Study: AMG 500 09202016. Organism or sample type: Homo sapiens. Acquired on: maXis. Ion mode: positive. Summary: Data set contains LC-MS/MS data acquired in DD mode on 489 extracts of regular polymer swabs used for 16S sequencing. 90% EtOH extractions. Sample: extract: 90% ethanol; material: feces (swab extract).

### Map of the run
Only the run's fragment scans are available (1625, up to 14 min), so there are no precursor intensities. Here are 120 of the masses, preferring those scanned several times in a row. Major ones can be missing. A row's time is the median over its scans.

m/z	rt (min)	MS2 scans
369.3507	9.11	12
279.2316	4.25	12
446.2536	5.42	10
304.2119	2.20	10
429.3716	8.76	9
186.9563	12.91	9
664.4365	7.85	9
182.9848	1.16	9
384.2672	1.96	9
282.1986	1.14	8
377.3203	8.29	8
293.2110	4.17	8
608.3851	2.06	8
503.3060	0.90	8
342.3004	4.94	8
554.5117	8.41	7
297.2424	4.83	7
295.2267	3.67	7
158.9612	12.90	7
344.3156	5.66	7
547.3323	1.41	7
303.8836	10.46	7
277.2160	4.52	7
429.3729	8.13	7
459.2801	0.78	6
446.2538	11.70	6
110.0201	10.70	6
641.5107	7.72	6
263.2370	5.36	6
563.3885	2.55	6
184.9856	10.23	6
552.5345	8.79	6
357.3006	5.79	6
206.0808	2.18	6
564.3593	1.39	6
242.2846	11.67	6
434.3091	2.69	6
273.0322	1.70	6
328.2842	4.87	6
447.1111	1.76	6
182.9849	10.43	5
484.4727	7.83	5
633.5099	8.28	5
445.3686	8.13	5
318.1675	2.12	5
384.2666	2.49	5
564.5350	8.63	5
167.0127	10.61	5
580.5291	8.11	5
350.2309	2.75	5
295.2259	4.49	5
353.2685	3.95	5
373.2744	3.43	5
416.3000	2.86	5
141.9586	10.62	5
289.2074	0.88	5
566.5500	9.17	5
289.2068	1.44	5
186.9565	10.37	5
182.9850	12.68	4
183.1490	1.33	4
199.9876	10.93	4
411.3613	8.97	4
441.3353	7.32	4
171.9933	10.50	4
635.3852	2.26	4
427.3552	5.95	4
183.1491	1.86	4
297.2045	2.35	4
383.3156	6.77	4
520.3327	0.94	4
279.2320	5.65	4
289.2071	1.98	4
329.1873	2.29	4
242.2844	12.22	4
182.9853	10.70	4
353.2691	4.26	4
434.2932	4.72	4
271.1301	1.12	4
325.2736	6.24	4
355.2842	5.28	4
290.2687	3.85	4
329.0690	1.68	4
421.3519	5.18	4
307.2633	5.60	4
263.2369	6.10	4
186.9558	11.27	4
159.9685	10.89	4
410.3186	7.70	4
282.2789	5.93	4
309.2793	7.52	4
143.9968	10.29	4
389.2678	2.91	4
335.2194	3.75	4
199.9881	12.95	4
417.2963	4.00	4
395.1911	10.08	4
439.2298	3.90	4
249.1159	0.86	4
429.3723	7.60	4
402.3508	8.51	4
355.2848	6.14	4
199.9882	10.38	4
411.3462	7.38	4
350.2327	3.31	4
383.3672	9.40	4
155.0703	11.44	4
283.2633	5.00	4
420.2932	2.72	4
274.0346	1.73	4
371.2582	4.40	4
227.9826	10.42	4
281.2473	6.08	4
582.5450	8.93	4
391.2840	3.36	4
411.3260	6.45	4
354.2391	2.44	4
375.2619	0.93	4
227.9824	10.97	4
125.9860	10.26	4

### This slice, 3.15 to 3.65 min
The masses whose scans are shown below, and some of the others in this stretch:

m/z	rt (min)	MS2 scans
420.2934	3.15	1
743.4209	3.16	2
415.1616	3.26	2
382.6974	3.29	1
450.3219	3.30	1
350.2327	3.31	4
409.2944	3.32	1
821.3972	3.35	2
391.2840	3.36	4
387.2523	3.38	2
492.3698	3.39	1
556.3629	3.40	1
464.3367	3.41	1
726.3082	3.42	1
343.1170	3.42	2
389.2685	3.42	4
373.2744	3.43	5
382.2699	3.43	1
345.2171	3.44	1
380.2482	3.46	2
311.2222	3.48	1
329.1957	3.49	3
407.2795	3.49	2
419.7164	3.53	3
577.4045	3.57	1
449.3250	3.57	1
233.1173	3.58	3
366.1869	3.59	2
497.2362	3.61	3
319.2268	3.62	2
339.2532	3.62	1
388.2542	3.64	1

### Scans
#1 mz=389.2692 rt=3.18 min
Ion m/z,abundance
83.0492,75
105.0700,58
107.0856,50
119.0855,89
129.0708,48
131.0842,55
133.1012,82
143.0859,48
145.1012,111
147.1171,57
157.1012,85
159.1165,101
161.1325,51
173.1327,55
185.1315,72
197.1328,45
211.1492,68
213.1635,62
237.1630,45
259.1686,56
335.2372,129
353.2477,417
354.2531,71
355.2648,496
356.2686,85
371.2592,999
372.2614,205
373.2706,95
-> The ion is C24H37O4+. Likely class: Steroids and steroid derivatives.
Peaks:
- 371.2592 C24H35O3+ (loss of H2O)
- 353.2477 C24H33O2+ (loss of 2 H2O)
- 335.2372 C24H31O+ (loss of 3 H2O)
- 259.1686 C17H23O2+
- 213.1635 C16H21+
- 211.1492 C16H19+
- 197.1328 C15H17+
- 185.1315 C14H17+
- 173.1327 C13H17+
- 161.1325 C12H17+
- 159.1165 C12H15+
- 157.1012 C12H13+
- 147.1171 C11H15+
- 145.1012 C11H13+
- 143.0859 C11H11+
- 133.1012 C10H13+
- 131.0842 C10H11+
- 119.0855 C9H11+
- 107.0856 C8H11+
- 105.0700 C8H9+
- 83.0492 C5H7O+

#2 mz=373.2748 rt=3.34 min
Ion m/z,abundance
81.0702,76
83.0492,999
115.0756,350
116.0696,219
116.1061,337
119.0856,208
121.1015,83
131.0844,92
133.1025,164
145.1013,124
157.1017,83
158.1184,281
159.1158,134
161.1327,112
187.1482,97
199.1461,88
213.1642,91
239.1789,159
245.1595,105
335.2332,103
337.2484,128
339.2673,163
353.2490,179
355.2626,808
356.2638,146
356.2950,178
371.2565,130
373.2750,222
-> Tentative composition C24H37O3+.
Peaks:
- 373.2750 precursor
- 355.2626 C24H35O2+ (loss of H2O)
- 239.1789 C18H23+
- 213.1642 C16H21+
- 187.1482 C14H19+
- 161.1327 C12H17+
- 159.1158 C12H15+
- 157.1017 C12H13+
- 145.1013 C11H13+
- 131.0844 C10H11+
- 121.1015 C9H13+
- 119.0856 C9H11+
- 115.0756 C6H11O2+
- 83.0492 C5H7O+
- 81.0702 C6H9+

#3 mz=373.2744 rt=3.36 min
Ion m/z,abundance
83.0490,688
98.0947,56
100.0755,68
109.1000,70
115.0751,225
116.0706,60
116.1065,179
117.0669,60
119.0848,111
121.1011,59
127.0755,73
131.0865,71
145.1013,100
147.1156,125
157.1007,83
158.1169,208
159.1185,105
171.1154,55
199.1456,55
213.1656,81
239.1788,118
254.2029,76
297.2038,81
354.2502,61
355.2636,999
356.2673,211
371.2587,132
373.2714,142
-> The ion is C24H37O3+. Likely class: Steroids and steroid derivatives.
Peaks:
- 373.2714 precursor
- 355.2636 C24H35O2+ (loss of H2O)
- 239.1788 C18H23+
- 171.1154 C13H15+
- 157.1007 C12H13+
- 147.1156 C11H15+
- 145.1013 C11H13+
- 127.0755 C7H11O2+
- 121.1011 C9H13+
- 119.0848 C9H11+
- 115.0751 C6H11O2+
- 109.1000 C8H13+
- 83.0490 C5H7O+

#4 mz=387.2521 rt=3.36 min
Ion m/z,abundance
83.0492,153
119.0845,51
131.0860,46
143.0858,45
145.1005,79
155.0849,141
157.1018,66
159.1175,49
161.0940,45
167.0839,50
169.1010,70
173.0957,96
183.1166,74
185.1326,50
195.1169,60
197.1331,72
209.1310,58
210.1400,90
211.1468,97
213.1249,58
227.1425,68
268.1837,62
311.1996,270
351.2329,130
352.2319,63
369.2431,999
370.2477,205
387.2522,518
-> The ion is C24H35O4+. Likely class: Steroids and steroid derivatives.
Peaks:
- 387.2522 precursor
- 369.2431 C24H33O3+ (loss of H2O)
- 351.2329 C24H31O2+ (loss of 2 H2O)
- 311.1996 C21H27O2+ (loss of C3H8O2)
- 227.1425 C16H19O+
- 211.1468 C16H19+
- 209.1310 C16H17+
- 197.1331 C15H17+
- 195.1169 C15H15+
- 185.1326 C14H17+
- 183.1166 C14H15+
- 173.0957 C12H13O+
- 169.1010 C13H13+
- 159.1175 C12H15+
- 157.1018 C12H13+
- 155.0849 C12H11+
- 145.1005 C11H13+
- 143.0858 C11H11+
- 131.0860 C10H11+
- 119.0845 C9H11+
- 83.0492 C5H7O+

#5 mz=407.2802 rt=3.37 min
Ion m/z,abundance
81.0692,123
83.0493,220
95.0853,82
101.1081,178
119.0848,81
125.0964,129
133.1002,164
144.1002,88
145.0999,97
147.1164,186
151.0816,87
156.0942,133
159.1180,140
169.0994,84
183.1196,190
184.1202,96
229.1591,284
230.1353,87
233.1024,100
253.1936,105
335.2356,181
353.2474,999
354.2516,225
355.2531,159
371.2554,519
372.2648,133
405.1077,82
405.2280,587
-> Likely formula C24H38O5 ([M+H]+, ion C24H39O5+).
Candidates for C24H38O5 [M+H]+, with the chance of each:
- 3-Dehydrocholic acid, CC(CCC(=O)O)C1CCC2C3C(O)CC4CC(=O)CCC4(C)C3CC(O)C12C: 0.37
- 3alpha,12beta-Dihydroxy-11-oxo-5beta-cholan-24-oic Acid, CC(CCC(=O)O)C1CCC2C3CCC4CC(O)CCC4(C)C3C(=O)C(O)C12C: 0.05
- CC(CCC(=O)O)C1CCC2C3CCC4CC(O)CC(=O)C4(C)C3CC(O)C12C: 0.05
- 6beta,12alpha-Dihydroxy-3-oxo-5beta-cholan-24-oic Acid, CC(CCC(=O)O)C1CCC2C3CC(O)C4CC(=O)CCC4(C)C3CC(O)C12C: 0.03
- none of these: 0.50
Peaks:
- 372.2648 C24H36O3+•
- 371.2554 C24H35O3+ (loss of 2 H2O)
- 353.2474 C24H33O2+ (loss of 3 H2O)
- 335.2356 C24H31O+
- 229.1591 C16H21O+
- 147.1164 C11H15+
- 145.0999 C11H13+
- 133.1002 C10H13+
- 125.0964 C8H13O+
- 119.0848 C9H11+
- 95.0853 C7H11+
- 83.0493 C5H7O+
- 81.0692 C6H9+

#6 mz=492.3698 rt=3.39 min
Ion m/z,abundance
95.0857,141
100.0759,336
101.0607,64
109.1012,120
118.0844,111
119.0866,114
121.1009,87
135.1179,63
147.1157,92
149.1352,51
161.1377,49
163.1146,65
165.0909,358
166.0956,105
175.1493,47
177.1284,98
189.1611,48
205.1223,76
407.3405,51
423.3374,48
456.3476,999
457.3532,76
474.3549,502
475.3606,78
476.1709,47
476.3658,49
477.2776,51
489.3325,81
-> Likely formula C29H49NO5 ([M+H]+, ion C29H50NO5+). Likely class: Steroids and steroid derivatives.
Peaks:
- 474.3549 C29H48NO4+ (loss of H2O)
- 456.3476 C29H46NO3+ (loss of 2 H2O)
- 205.1223 C13H17O2+
- 165.0909 C10H13O2+
- 147.1157 C11H15+
- 121.1009 C9H13+
- 109.1012 C8H13+
- 100.0759 C5H10NO+
- 95.0857 C7H11+

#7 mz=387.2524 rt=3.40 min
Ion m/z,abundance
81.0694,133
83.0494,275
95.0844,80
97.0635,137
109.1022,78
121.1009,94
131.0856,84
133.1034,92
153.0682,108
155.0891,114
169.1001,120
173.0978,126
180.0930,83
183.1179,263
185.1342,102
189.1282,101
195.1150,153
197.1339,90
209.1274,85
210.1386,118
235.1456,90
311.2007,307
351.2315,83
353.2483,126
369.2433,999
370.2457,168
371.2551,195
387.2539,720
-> The ion is C24H35O4+. Likely class: Steroids and steroid derivatives.
Candidates, with the chance of each:
- 12alpha-hydroxy-3-oxochola-4,6-dien-24-oate, CC(CCC(=O)O)C1CCC2C3C=CC4=CC(=O)CCC4(C)C3CC(O)C12C as [M+H]+: 0.30
- 7alpha,12alpha-dihydroxy-3-oxochol-4-en-24-oate, CC(CCC(=O)O)C1CCC2C3C(O)CC4=CC(=O)CCC4(C)C3CC(O)C12C as [M+H-H2O]+: 0.05
- none of these: 0.65
Peaks:
- 387.2539 precursor
- 369.2433 C24H33O3+ (loss of H2O)
- 351.2315 C24H31O2+ (loss of 2 H2O)
- 311.2007 C21H27O2+ (loss of C3H8O2)
- 210.1386 C16H18+•
- 195.1150 C15H15+
- 189.1282 C13H17O+
- 169.1001 C13H13+
- 131.0856 C10H11+
- 121.1009 C9H13+
- 97.0635 C6H9O+
- 95.0844 C7H11+
- 83.0494 C5H7O+
- 81.0694 C6H9+

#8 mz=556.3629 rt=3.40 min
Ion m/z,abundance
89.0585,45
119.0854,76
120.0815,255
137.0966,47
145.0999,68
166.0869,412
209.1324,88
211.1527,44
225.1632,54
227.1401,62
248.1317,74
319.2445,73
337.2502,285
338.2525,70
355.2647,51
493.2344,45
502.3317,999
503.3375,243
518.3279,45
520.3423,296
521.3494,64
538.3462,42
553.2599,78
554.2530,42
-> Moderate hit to Phe-CA, CC(CCC(=O)NC(Cc1ccccc1)C(=O)O)C1CCC2C3C(O)CC4CC(O)CCC4(C)C3CC(O)C12C; C33H49NO6 as [M+H]+. The formula is firmer than the structure. Ambiguous: Phe-gMCA (CC(CCC(=O)NC(Cc1ccccc1)C(=O)O)C1CCC2C3C(O)C(O)C4CC(O)CCC4(C)C3CCC12C) fits too.
Peaks:
- 520.3423 C33H46NO4+ (loss of 2 H2O)
- 502.3317 C33H44NO3+ (loss of 3 H2O)
- 355.2647 C24H35O2+
- 337.2502 C24H33O+
- 225.1632 C17H21+
- 209.1324 C16H17+
- 166.0869 C9H12NO2+
- 145.0999 C11H13+
- 120.0815 C8H10N+
- 119.0854 C9H11+

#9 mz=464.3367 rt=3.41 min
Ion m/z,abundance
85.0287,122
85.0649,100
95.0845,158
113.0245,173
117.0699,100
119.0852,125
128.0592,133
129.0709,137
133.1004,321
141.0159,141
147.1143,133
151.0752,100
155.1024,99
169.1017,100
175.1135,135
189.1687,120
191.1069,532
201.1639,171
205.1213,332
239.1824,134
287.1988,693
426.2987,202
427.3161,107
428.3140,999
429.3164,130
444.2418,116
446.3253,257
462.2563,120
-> Likely formula C27H45NO5 ([M+H]+, ion C27H46NO5+). Likely class: Steroids and steroid derivatives.
Candidates for C27H45NO5 [M+H]+, with the chance of each:
- CNCC(=O)C1CC(O)CC2CC(O)C3C4CCC(C(C)CCC(=O)O)C4(C)CCC3C21C: 0.06
- CC(NC1CCC2(C)C(C1)CC(O)C1C2CCC2(C)C(C(C)CCC(=O)O)CCC12)C(=O)O: 0.04
- none of these: 0.90
Peaks:
- 446.3253 C27H44NO4+ (loss of H2O)
- 428.3140 C27H42NO3+ (loss of 2 H2O)
- 287.1988 C19H27O2+
- 205.1213 C13H17O2+
- 201.1639 C15H21+
- 191.1069 C12H15O2+
- 169.1017 C13H13+
- 151.0752 C9H11O2+
- 133.1004 C10H13+
- 119.0852 C9H11+
- 117.0699 C9H9+
- 95.0845 C7H11+
- 85.0649 C5H9O+
- 85.0287 C4H5O2+

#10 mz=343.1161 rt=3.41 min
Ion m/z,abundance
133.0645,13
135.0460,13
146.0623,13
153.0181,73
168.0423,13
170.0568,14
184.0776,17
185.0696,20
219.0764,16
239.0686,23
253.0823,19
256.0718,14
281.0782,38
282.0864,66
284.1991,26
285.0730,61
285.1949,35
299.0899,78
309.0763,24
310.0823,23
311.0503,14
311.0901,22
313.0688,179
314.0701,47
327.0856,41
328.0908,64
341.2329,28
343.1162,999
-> [M+H]+ of C19H18O6. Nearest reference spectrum Scutellarein tetramethyl ether, COc1ccc(-c2cc(=O)c3c(OC)c(OC)c(OC)cc3o2)cc1; the fit is partial, so an isomer is as likely. Compound class: Phenylpropanoids and polyketides > Flavonoids.
Peaks:
- 343.1162 precursor
- 327.0856 C18H15O6+ (loss of CH4)
- 313.0688 C17H13O6+ (loss of C2H6)
- 311.0901 C18H15O5+ (loss of CH4O)
- 310.0823 C18H14O5+•
- 309.0763 C18H13O5+
- 299.0899 C17H15O5+ (loss of C2H4O)
- 282.0864 C17H14O4+•
- 281.0782 C17H13O4+ (loss of C2H6O2)
- 239.0686 C15H11O3+
- 153.0181 C7H5O4+
- 133.0645 C9H9O+

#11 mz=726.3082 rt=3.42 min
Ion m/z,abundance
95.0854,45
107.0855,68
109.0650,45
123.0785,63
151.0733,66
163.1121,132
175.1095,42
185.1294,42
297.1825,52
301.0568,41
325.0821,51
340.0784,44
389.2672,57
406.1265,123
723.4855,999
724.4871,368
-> Low-mass fragments fit 163.1121 C11H15O+, 107.0855 C8H11+.

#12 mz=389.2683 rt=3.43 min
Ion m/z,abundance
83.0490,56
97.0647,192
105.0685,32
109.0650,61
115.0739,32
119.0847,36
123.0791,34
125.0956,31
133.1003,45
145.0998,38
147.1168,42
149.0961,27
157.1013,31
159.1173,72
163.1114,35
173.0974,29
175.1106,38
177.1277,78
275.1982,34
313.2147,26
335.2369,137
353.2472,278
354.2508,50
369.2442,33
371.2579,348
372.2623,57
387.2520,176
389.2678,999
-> The ion is C24H37O4+. Likely class: Steroids and steroid derivatives.
Peaks:
- 389.2678 precursor
- 371.2579 C24H35O3+ (loss of H2O)
- 353.2472 C24H33O2+ (loss of 2 H2O)
- 335.2369 C24H31O+ (loss of 3 H2O)
- 313.2147 C21H29O2+ (loss of C3H8O2)
- 275.1982 C18H27O2+
- 177.1277 C12H17O+
- 175.1106 C12H15O+
- 163.1114 C11H15O+
- 159.1173 C12H15+
- 157.1013 C12H13+
- 149.0961 C10H13O+
- 147.1168 C11H15+
- 145.0998 C11H13+
- 133.1003 C10H13+
- 125.0956 C8H13O+
- 123.0791 C8H11O+
- 119.0847 C9H11+
- 109.0650 C7H9O+
- 105.0685 C8H9+
- 97.0647 C6H9O+
- 83.0490 C5H7O+

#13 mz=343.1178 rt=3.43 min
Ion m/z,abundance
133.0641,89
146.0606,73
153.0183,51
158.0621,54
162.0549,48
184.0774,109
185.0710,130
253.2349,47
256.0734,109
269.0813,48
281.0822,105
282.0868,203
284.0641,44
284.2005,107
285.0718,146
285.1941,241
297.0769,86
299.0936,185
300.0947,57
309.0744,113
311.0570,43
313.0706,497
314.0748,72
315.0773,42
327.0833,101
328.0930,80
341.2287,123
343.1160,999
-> Likely formula C19H18O6 ([M+H]+, ion C19H19O6+).

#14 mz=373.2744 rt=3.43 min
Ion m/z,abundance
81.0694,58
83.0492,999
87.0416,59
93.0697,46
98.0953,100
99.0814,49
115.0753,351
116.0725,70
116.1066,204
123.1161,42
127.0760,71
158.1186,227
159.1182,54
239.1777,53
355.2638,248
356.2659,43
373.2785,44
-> Tentative composition C24H37O3+.
Peaks:
- 355.2638 C24H35O2+ (loss of H2O)
- 239.1777 C18H23+
- 127.0760 C7H11O2+
- 123.1161 C9H15+
- 115.0753 C6H11O2+
- 93.0697 C7H9+
- 83.0492 C5H7O+
- 81.0694 C6H9+

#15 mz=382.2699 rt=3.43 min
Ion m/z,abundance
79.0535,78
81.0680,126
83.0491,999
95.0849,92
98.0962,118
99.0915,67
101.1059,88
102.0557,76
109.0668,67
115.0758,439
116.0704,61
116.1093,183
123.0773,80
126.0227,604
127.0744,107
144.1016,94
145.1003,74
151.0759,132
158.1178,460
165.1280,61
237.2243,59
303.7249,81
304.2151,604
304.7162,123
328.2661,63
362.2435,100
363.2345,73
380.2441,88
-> Low-mass fragments fit 165.1280 C11H17O+, 158.1178 C8H16NO2+, 151.0759 C9H11O2+, 145.1003 C11H13+, 116.0704 C5H10NO2+, 115.0758 C6H11O2+, 102.0557 C4H8NO2+, 99.0915 C5H11N2+, 98.0962 C6H12N+, 95.0849 C7H11+, 79.0535 C6H7+.

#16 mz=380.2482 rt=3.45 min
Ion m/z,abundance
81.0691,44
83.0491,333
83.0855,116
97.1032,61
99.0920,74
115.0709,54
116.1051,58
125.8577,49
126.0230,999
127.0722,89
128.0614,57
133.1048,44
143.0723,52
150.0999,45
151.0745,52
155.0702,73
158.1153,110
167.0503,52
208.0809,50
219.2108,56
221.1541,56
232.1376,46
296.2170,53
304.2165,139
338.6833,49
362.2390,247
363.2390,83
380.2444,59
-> Mass differences fit H2O to 362.2390. Low-mass fragments fit 99.0920 C5H11N2+, 83.0855 C6H11+.

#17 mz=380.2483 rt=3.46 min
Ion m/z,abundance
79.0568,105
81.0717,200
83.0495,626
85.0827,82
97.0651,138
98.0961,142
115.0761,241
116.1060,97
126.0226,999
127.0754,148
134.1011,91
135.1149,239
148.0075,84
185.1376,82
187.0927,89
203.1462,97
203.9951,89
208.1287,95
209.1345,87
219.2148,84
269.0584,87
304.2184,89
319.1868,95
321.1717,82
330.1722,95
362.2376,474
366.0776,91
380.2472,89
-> Mass differences fit H2O to 362.2376. Low-mass fragments fit 115.0761 C6H11O2+, 98.0961 C6H12N+, 97.0651 C6H9O+, 83.0495 C5H7O+. Candidate ion formulas, none certain: C18H38NO5S+ 0.08.

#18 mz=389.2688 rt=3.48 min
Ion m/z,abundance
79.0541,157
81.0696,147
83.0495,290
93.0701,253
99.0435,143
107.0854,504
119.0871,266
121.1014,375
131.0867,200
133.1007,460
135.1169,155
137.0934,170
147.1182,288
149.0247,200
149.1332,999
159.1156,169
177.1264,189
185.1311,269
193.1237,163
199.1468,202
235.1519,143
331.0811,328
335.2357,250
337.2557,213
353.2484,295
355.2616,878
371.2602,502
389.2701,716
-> The ion is C24H37O4+.
Candidates for C24H36O4 [M+H]+, with the chance of each:
- 3,7-Diketocholanic acid, CC(CCC(=O)O)C1CCC2C3C(=O)CC4CC(=O)CCC4(C)C3CCC12C: 0.08
- 3beta-Hydroxy-11-oxo-5beta-chol-8-en-24-oic Acid, CC(CCC(=O)O)C1CCC2C3=C(C(=O)CC21C)C1(C)CCC(O)CC1CC3: 0.04
- 3,6-Diketocholanic acid, CC(CCC(=O)O)C1CCC2C3CC(=O)C4CC(=O)CCC4(C)C3CCC12C: 0.04
- none of these: 0.84
Peaks:
- 389.2701 precursor
- 353.2484 C24H33O2+ (loss of 2 H2O)
- 335.2357 C24H31O+ (loss of 3 H2O)
- 199.1468 C15H19+
- 185.1311 C14H17+
- 177.1264 C12H17O+
- 159.1156 C12H15+
- 149.1332 C11H17+
- 135.1169 C10H15+
- 133.1007 C10H13+
- 121.1014 C9H13+
- 107.0854 C8H11+
- 99.0435 C5H7O2+
- 93.0701 C7H9+
- 83.0495 C5H7O+
- 81.0696 C6H9+
- 79.0541 C6H7+

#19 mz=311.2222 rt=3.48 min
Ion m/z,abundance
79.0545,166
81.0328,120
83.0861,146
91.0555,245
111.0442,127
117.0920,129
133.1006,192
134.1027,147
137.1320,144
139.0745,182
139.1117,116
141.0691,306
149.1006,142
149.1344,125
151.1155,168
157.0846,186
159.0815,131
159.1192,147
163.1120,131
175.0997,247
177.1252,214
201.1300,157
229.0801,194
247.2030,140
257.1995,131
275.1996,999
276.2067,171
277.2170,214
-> Tentative composition C18H31O4+.
Peaks:
- 276.2067 C18H28O2+•
- 275.1996 C18H27O2+ (loss of 2 H2O)
- 163.1120 C11H15O+
- 157.0846 C8H13O3+
- 141.0691 C11H9+
- 139.1117 C9H15O+
- 139.0745 C8H11O2+
- 137.1320 C10H17+
- 133.1006 C10H13+
- 111.0442 C6H7O2+
- 83.0861 C6H11+
- 81.0328 C5H5O+
- 79.0545 C6H7+

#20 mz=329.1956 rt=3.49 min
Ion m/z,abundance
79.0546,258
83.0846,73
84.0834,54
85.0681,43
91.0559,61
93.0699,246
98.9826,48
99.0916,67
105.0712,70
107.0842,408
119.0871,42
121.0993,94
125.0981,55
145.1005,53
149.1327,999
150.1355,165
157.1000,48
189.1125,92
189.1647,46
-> Likely formula C17H28O6 ([M+H]+, ion C17H29O6+). Likely class: Carboxylic acids and derivatives.
Peaks:
- 189.1647 C14H21+
- 189.1125 C9H17O4+
- 157.1000 C12H13+
- 149.1327 C11H17+
- 145.1005 C11H13+
- 107.0842 C8H11+
- 93.0699 C7H9+
- 83.0846 C6H11+
- 79.0546 C6H7+

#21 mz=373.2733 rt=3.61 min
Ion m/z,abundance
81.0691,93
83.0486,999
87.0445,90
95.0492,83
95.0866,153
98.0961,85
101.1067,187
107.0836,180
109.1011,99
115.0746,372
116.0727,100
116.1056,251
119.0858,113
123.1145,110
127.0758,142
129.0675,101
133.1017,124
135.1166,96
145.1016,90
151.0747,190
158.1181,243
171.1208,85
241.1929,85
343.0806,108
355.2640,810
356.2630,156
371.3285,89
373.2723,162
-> The ion is C24H37O3+.
Peaks:
- 373.2723 precursor
- 355.2640 C24H35O2+ (loss of H2O)
- 241.1929 C18H25+
- 151.0747 C9H11O2+
- 145.1016 C11H13+
- 135.1166 C10H15+
- 133.1017 C10H13+
- 127.0758 C7H11O2+
- 119.0858 C9H11+
- 115.0746 C6H11O2+
- 109.1011 C8H13+
- 95.0492 C6H7O+
- 87.0445 C4H7O2+
- 83.0486 C5H7O+
- 81.0691 C6H9+

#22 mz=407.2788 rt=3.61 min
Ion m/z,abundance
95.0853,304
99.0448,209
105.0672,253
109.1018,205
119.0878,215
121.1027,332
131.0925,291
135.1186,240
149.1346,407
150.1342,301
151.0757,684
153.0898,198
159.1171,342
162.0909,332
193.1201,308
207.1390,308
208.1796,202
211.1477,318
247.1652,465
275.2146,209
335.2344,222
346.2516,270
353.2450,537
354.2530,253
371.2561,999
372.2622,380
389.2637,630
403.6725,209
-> The ion is C24H39O5+.

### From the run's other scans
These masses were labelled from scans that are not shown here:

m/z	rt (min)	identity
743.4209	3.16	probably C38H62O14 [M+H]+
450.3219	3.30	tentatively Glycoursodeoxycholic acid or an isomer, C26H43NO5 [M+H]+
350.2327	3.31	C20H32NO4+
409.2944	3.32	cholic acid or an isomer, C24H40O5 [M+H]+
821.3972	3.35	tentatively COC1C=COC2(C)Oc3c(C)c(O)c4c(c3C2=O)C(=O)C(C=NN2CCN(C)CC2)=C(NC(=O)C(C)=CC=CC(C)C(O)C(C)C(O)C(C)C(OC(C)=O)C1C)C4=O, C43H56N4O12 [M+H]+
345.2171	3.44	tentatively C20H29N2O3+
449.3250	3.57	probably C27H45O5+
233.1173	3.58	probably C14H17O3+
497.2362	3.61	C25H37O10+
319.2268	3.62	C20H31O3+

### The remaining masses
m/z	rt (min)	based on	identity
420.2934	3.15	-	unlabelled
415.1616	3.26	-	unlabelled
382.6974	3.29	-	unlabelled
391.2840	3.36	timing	probably [M+H-H2O]+ of the molecule that gives 409.2944 (cholic acid or an isomer)
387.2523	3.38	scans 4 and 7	C24H35O4+
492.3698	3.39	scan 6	probably C29H49NO5 [M+H]+
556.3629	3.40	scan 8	tentatively Phe-CA or an isomer, C33H49NO6 [M+H]+
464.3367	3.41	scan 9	probably C27H45NO5 [M+H]+
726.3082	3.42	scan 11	unlabelled
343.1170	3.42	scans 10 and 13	tentatively Scutellarein tetramethyl ether or an isomer, C19H18O6 [M+H]+
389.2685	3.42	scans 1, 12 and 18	C24H37O4+
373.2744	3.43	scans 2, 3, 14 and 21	tentatively C24H37O3+
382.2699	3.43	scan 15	unlabelled
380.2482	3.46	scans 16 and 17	unlabelled
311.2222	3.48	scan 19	tentatively C18H31O4+
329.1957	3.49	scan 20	probably C17H28O6 [M+H]+
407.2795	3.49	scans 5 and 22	probably C24H38O5 [M+H]+
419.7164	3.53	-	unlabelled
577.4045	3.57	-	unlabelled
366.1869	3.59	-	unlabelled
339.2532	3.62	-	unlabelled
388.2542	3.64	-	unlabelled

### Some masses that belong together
- At 3.32 min, 2 masses probably come from one molecule, cholic acid or an isomer (C24H40O5): 409.2944 [M+H]+ and 391.2840 [M+H-H2O]+.